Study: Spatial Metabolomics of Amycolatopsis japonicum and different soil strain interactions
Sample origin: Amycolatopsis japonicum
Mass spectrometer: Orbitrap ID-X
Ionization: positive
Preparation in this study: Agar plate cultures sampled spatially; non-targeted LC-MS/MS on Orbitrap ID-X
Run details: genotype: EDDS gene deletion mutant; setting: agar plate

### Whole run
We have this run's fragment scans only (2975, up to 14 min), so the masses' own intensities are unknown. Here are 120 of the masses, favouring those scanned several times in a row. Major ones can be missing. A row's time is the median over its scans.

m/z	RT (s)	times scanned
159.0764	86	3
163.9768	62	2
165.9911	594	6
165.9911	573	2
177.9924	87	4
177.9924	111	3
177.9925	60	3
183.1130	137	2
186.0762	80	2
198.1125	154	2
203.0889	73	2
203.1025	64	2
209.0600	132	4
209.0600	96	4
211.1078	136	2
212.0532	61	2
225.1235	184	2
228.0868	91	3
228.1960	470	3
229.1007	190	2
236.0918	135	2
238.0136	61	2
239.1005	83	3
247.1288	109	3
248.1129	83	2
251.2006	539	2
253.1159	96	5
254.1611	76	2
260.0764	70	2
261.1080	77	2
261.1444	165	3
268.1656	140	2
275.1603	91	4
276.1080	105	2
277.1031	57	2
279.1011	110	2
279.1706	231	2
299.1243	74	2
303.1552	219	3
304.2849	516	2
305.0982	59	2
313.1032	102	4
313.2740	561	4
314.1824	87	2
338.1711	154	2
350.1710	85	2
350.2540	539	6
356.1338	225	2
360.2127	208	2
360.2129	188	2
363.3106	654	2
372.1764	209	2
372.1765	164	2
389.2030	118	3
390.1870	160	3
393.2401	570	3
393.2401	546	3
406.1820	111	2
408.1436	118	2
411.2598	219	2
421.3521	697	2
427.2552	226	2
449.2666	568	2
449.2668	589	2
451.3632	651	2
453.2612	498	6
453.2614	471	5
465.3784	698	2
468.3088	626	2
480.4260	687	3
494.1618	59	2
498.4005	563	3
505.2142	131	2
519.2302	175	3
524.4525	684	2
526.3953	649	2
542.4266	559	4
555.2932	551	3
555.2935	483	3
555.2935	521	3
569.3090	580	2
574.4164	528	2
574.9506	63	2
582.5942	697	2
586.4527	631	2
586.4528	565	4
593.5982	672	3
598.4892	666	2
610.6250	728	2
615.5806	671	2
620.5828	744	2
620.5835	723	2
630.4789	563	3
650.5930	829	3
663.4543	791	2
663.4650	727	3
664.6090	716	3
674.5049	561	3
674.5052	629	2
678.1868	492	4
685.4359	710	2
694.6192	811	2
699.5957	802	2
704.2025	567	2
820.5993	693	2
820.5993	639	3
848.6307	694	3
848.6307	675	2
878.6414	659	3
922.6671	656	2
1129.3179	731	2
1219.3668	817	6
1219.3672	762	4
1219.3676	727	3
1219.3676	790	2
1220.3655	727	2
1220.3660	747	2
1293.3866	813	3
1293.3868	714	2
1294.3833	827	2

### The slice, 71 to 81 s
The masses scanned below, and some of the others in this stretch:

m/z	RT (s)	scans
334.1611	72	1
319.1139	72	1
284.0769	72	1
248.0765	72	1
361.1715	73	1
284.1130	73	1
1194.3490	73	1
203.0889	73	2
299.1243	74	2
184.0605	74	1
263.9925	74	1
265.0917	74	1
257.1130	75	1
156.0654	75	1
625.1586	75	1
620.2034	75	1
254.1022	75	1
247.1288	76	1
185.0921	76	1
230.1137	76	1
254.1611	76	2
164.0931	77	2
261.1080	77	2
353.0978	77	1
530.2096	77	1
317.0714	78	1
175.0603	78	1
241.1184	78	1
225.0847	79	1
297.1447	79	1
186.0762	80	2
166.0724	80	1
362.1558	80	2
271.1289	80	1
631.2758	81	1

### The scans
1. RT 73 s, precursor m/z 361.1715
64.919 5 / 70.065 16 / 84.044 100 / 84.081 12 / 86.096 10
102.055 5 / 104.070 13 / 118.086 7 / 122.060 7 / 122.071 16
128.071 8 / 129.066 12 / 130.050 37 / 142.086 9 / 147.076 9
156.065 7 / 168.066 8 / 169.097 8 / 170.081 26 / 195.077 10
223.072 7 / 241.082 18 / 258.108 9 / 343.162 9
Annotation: C14H25N4O7+; most likely C14H24N4O7 as [M+H]+. No structure assigned. (p = 0.72).
Fragment ions:
70.065: C4H8N+
84.044: C4H6NO+
84.081: C5H10N+
86.096: C5H12N+
102.055: C4H8NO2+
104.070: C4H10NO2+
118.086: C5H12NO2+
122.060: C7H8NO+
122.071: C6H8N3+
128.071: C6H10NO2+
129.066: C5H9N2O2+
130.050: C5H8NO3+
142.086: C7H12NO2+
147.076: C5H11N2O3+
156.065: C7H10NO3+
168.066: C8H10NO3+
169.097: C8H13N2O2+
170.081: C8H12NO3+
195.077: C9H11N2O3+
241.082: C10H13N2O5+
258.108: C10H16N3O5+

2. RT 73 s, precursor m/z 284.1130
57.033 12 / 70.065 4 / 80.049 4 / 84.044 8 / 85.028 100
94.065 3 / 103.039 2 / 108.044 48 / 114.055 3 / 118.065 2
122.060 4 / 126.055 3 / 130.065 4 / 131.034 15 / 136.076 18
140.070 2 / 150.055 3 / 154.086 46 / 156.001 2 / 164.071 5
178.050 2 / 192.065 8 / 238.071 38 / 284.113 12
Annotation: Best ion formula, uncertain: C13H18NO6+. (p = 0.65).
Fragment ions:
57.033: C3H5O+
70.065: C4H8N+
84.044: C4H6NO+
85.028: C4H5O2+
108.044: C6H6NO+
131.034: C5H7O4+
136.076: C8H10NO+
154.086: C8H12NO2+
164.071: C9H10NO2+
192.065: C10H10NO3+
238.071: C11H12NO5+
284.113: precursor

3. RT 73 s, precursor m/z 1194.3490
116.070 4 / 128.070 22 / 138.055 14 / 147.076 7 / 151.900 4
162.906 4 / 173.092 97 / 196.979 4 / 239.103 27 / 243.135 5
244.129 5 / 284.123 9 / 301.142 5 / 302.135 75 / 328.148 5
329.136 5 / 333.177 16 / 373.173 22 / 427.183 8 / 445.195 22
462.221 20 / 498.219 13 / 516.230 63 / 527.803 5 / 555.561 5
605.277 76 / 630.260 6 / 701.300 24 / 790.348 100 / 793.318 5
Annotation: [M+H]+ of C41H65N9O28P2; a weak lead is CC(=O)NC1C(OP(=O)(O)OP(=O)(O)OCC2OC(n3ccc(=O)[nH]c3=O)C(O)C2O)OC(CO)C(O)C1OC(C)C(=O)NC(C)C(=O)NC(CCC(=O)NC(CCCC(N)C(=O)O)C(=O)NC(C)C(=O)NC(C)C(=O)O)C(=O)O or something close to it. (p = 0.51).
Fragment ions:
128.070: C6H10NO2+
147.076: C5H11N2O3+
173.092: C7H13N2O3+
244.129: C10H18N3O4+
Ranked candidates for C41H65N9O28P2 [M+H]+:
CC(=O)NC1C(OP(=O)(O)OP(=O)(O)OCC2OC(n3ccc(=O)[nH]c3=O)C(O)C2O)OC(CO)C(O)C1OC(C)C(=O)NC(C)C(=O)NC(CCC(=O)NC(CCCC(N)C(=O)O)C(=O)NC(C)C(=O)NC(C)C(=O)O)C(=O)O: 41%
CC(=O)NC1C(OP(=O)(O)OP(=O)(O)OCC2OC(n3ccc(=O)[nH]c3=O)C(O)C2O)OC(CO)C(O)C1OC(C)C(=O)NC(C)C(=O)NC(CCC(=O)O)C(=O)NC(CCCC(N)C(=O)O)C(=O)NC(C)C(=O)NC(C)C(=O)O: 7%
CC(=O)NC1C(OP(=O)(O)OP(=O)(O)OCC2OC(n3ccc(=O)[nH]c3=O)C(O)C2O)OC(CO)C(O)C1OC(C)C(=O)NC(C)C(=O)NC(CCC(=O)NC(CCCC(N)C(=O)NC(C)C(=O)NC(C)C(=O)O)C(=O)O)C(=O)O: 3%
not listed: 49%

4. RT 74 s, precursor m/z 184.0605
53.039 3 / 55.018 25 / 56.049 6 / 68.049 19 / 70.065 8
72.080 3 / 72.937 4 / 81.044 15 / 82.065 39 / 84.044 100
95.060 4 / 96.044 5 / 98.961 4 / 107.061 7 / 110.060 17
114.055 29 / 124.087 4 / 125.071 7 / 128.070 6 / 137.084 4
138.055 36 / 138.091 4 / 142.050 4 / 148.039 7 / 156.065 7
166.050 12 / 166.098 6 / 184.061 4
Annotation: Ion formula C8H10NO4+; adduct and structure open. (p = 0.99).
Fragment ions:
55.018: C3H3O+
56.049: C3H6N+
68.049: C4H6N+
70.065: C4H8N+
82.065: C5H8N+
84.044: C4H6NO+
96.044: C5H6NO+
110.060: C6H8NO+
114.055: C5H8NO2+
128.070: C6H10NO2+
138.055: C7H8NO2+
142.050: C6H8NO3+
148.039: C8H6NO2+
156.065: C7H10NO3+
166.050: C8H8NO3+
184.061: precursor

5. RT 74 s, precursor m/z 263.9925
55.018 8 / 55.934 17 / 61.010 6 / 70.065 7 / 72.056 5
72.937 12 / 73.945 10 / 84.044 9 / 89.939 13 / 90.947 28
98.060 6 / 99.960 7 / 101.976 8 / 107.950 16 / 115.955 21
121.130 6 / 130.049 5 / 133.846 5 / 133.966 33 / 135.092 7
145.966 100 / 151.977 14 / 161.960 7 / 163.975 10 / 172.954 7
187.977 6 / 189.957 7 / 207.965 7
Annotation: Reads as inorganic or metal-containing ion. (p = 0.80)

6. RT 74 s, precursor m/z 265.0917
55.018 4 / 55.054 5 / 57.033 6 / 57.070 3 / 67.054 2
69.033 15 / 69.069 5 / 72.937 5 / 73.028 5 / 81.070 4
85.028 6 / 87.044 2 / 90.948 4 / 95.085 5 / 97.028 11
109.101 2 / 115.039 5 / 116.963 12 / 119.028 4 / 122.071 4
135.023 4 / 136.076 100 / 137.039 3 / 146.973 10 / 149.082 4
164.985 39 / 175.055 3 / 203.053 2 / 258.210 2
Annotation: Fragments with one fitting formula: 136.076 C8H10NO+, 115.039 C5H7O3+, 97.028 C5H5O2+, 85.028 C4H5O2+, 73.028 C3H5O2+, 69.033 C4H5O+, 57.033 C3H5O+. Often a marker: 136.076 (tyrosine immonium); isomers are possible.

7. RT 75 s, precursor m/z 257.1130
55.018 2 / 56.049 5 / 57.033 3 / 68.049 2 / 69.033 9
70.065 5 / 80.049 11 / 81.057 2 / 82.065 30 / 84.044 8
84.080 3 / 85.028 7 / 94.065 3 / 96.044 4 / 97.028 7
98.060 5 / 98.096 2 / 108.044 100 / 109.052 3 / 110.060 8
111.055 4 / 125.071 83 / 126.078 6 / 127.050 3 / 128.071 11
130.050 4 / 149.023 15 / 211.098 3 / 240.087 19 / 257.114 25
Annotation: Tentatively 1-(beta-Ribofuranosyl)-1,4-dihydronicotinamide, NC(=O)C1=CN(C2OC(CO)C(O)C2O)C=CC1 (C11H16N2O5, [M+H]+). (p = 0.52).
Fragment ions:
56.049: C3H6N+
69.033: C4H5O+
70.065: C4H8N+
80.049: C5H6N+
82.065: C5H8N+
84.044: C4H6NO+
85.028: C4H5O2+
97.028: C5H5O2+
98.060: C5H8NO+
108.044: C6H6NO+
110.060: C6H8NO+
125.071: C6H9N2O+
128.071: C6H10NO2+
149.023: C8H5O3+
240.087: C11H14NO5+
257.114: precursor
Ranked candidates for C11H16N2O5 [M+H]+:
1-(beta-Ribofuranosyl)-1,4-dihydronicotinamide, NC(=O)C1=CN(C2OC(CO)C(O)C2O)C=CC1: 52%
not listed: 48%

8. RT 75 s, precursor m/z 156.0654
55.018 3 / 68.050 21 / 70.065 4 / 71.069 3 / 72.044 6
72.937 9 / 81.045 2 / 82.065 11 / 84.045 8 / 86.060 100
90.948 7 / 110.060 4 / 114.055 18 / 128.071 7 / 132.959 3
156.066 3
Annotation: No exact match. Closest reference: 5-aminolevulinic acid, NCC(=O)CCC(=O)O ([M+H-H2O]+ 114.0550), shifted by +42.0106 (+C2H2O). Ion formula C7H10NO3+. The formula is firmer than the structure.
Fragment ions:
55.018: C3H3O+
68.050: C4H6N+
72.044: C3H6NO+
84.045: C4H6NO+
86.060: C4H8NO+
110.060: C6H8NO+
114.055: C5H8NO2+
128.071: C6H10NO2+
156.066: precursor

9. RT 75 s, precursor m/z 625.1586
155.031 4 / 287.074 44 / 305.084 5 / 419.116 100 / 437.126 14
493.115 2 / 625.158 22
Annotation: C22H34NaO19+; most likely C22H34O19 as [M+Na]+. No structure assigned. (p = 0.82). Class: Organooxygen compounds.
Fragment ions:
155.031: C5H8NaO4+
287.074: C10H16NaO8+
305.084: C10H18NaO9+
419.116: C15H24NaO12+
437.126: C15H26NaO13+
625.158: precursor
Ranked candidates for C22H34O19 [M+Na]+:
Ribocitrin, O=C(O)CCC(CC(=O)O)(OC1OC(CO)C(OC2OC(CO)C(O)C2OC2OC(CO)C(O)C2O)C1O)C(=O)O: 46%
O=C(O)CCC(CC(=O)O)(OC1OC(CO)C(OC2OC(CO)C(O)C2O)C1OC1OC(CO)C(O)C1O)C(=O)O: 18%
not listed: 36%

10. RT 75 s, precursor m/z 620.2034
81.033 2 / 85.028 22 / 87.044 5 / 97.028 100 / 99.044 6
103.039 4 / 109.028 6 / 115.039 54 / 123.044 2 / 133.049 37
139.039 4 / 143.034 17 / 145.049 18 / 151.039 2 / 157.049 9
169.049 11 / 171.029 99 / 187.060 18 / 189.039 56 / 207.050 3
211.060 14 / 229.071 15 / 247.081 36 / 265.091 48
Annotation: Comes out with scan 9, and together they fit one molecule, C22H34O19, as [M+Na]+ there and [M+NH4]+ here. So this ion is probably C22H38NO19+.
Fragment ions:
85.028: C4H5O2+
87.044: C4H7O2+
97.028: C5H5O2+
99.044: C5H7O2+
103.039: C4H7O3+
109.028: C6H5O2+
115.039: C5H7O3+
133.049: C5H9O4+
139.039: C7H7O3+
143.034: C6H7O4+
145.049: C6H9O4+
157.049: C7H9O4+
169.049: C8H9O4+
171.029: C7H7O5+
187.060: C8H11O5+
189.039: C7H9O6+
211.060: C10H11O5+
229.071: C10H13O6+
247.081: C10H15O7+
265.091: C10H17O8+
Ranked candidates for C22H34O19 [M+NH4]+:
Ribocitrin, O=C(O)CCC(CC(=O)O)(OC1OC(CO)C(OC2OC(CO)C(O)C2OC2OC(CO)C(O)C2O)C1O)C(=O)O: 43%
O=C(O)CCC(CC(=O)O)(OC1OC(CO)C(OC2OC(CO)C(O)C2O)C1OC1OC(CO)C(O)C1O)C(=O)O: 11%
not listed: 46%

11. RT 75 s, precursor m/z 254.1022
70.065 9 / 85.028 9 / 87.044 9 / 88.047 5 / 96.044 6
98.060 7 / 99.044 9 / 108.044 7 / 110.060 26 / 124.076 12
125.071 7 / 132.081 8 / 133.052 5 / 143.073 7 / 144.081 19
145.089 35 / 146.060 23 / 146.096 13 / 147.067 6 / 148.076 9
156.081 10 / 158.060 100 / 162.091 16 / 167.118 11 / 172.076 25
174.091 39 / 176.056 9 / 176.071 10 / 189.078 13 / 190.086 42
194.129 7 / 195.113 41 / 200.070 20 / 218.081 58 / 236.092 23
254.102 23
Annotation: Ion formula C12H16NO5+; adduct and structure open. (p = 1.00).
Fragment ions:
70.065: C4H8N+
85.028: C4H5O2+
87.044: C4H7O2+
96.044: C5H6NO+
98.060: C5H8NO+
99.044: C5H7O2+
108.044: C6H6NO+
110.060: C6H8NO+
124.076: C7H10NO+
132.081: C9H10N+
144.081: C10H10N+
145.089: C10H11N+•
146.060: C9H8NO+
146.096: C10H12N+
148.076: C9H10NO+
156.081: C11H10N+
158.060: C10H8NO+
162.091: C10H12NO+
172.076: C11H10NO+
174.091: C11H12NO+
176.071: C10H10NO2+
189.078: C11H11NO2+•
190.086: C11H12NO2+
200.070: C12H10NO2+
218.081: C12H12NO3+
236.092: C12H14NO4+
254.102: precursor

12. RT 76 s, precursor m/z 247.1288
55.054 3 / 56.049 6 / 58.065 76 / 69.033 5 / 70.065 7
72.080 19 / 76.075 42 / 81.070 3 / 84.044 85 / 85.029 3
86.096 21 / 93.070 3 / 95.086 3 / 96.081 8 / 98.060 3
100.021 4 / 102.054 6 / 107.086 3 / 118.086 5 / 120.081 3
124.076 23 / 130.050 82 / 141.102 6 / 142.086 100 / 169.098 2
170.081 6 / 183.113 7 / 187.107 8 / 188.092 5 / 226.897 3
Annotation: C10H19N2O5+; most likely C10H18N2O5 as [M+H]+. No structure assigned. (p = 1.00). Class: Carboxylic acids and derivatives.
Fragment ions:
56.049: C3H6N+
58.065: C3H8N+
69.033: C4H5O+
70.065: C4H8N+
72.080: C4H10N+
76.075: C3H10NO+
84.044: C4H6NO+
86.096: C5H12N+
96.081: C6H10N+
102.054: C4H8NO2+
118.086: C5H12NO2+
124.076: C7H10NO+
130.050: C5H8NO3+
141.102: C7H13N2O+
142.086: C7H12NO2+
170.081: C8H12NO3+
183.113: C9H15N2O2+
187.107: C8H15N2O3+
188.092: C8H14NO4+

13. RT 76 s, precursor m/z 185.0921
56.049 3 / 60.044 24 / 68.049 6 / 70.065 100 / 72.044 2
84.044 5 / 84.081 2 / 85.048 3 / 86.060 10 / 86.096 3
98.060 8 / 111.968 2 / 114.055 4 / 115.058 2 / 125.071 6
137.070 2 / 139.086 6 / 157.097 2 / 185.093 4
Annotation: Ion formula C8H13N2O3+; adduct and structure open. (p = 1.00).
Fragment ions:
60.044: C2H6NO+
68.049: C4H6N+
70.065: C4H8N+
84.044: C4H6NO+
86.060: C4H8NO+
98.060: C5H8NO+
125.071: C6H9N2O+
139.086: C7H11N2O+
185.093: precursor

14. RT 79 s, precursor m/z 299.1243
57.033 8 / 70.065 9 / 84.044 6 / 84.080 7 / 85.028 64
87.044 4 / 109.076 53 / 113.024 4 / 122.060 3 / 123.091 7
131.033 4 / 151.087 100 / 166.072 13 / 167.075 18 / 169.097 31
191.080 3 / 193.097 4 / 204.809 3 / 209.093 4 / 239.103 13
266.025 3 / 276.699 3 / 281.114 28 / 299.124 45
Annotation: Best ion formula, uncertain: C13H19N2O6+. (p = 0.81).
Fragment ions:
57.033: C3H5O+
70.065: C4H8N+
84.044: C4H6NO+
84.080: C5H10N+
85.028: C4H5O2+
87.044: C4H7O2+
109.076: C6H9N2+
113.024: C5H5O3+
123.091: C7H11N2+
131.033: C5H7O4+
151.087: C8H11N2O+
169.097: C8H13N2O2+
193.097: C10H13N2O2+
209.093: C10H13N2O3+
239.103: C11H15N2O4+
281.114: C13H17N2O5+
299.124: precursor

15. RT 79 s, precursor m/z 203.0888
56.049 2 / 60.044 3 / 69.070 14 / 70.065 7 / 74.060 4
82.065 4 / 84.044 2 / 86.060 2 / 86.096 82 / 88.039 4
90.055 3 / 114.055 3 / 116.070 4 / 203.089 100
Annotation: Fragments with one fitting formula: 70.065 C4H8N+.

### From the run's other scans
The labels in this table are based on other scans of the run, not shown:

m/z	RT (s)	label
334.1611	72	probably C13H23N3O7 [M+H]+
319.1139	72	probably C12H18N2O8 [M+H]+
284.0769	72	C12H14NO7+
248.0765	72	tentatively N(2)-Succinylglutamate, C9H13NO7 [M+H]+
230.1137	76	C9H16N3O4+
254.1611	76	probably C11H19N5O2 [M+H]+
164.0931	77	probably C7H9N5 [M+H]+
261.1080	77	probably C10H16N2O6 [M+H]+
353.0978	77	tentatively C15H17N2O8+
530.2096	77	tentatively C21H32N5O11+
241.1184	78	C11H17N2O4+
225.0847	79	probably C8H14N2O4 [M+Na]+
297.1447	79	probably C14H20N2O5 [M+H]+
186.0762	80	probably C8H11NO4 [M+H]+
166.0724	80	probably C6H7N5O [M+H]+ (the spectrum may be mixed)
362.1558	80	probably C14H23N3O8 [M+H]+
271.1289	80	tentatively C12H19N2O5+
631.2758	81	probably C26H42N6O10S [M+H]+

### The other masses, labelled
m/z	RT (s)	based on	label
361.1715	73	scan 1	probably C14H24N4O7 [M+H]+
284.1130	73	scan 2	tentatively C13H18NO6+
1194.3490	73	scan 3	tentatively CC(=O)NC1C(OP(=O)(O)OP(=O)(O)OCC2OC(n3ccc(=O)[nH]c3=O)C(O)C2O)OC(CO)C(O)C1OC(C)C(=O)NC(C)C(=O)NC(CCC(=O)NC(CCCC(N)C(=O)O)C(=O)NC(C)C(=O)NC(C)C(=O)O)C(=O)O or an isomer, C41H65N9O28P2 [M+H]+
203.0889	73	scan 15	unknown
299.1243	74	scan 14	tentatively C13H19N2O6+
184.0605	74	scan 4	C8H10NO4+
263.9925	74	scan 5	probably an inorganic or metal-containing ion
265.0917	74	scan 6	unknown
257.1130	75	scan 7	tentatively 1-(beta-Ribofuranosyl)-1,4-dihydronicotinamide, C11H16N2O5 [M+H]+
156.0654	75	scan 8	C7H10NO3+
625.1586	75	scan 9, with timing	probably [M+Na]+ of the molecule that gives 620.2034 (C22H34O19)
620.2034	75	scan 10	probably C22H34O19 [M+NH4]+
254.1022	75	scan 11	C12H16NO5+
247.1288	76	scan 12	probably C10H18N2O5 [M+H]+
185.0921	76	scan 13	C8H13N2O3+
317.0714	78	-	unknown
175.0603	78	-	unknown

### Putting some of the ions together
- At 75 s, 2 masses probably come from one molecule, C22H34O19: 620.2034 [M+NH4]+ and 625.1586 [M+Na]+.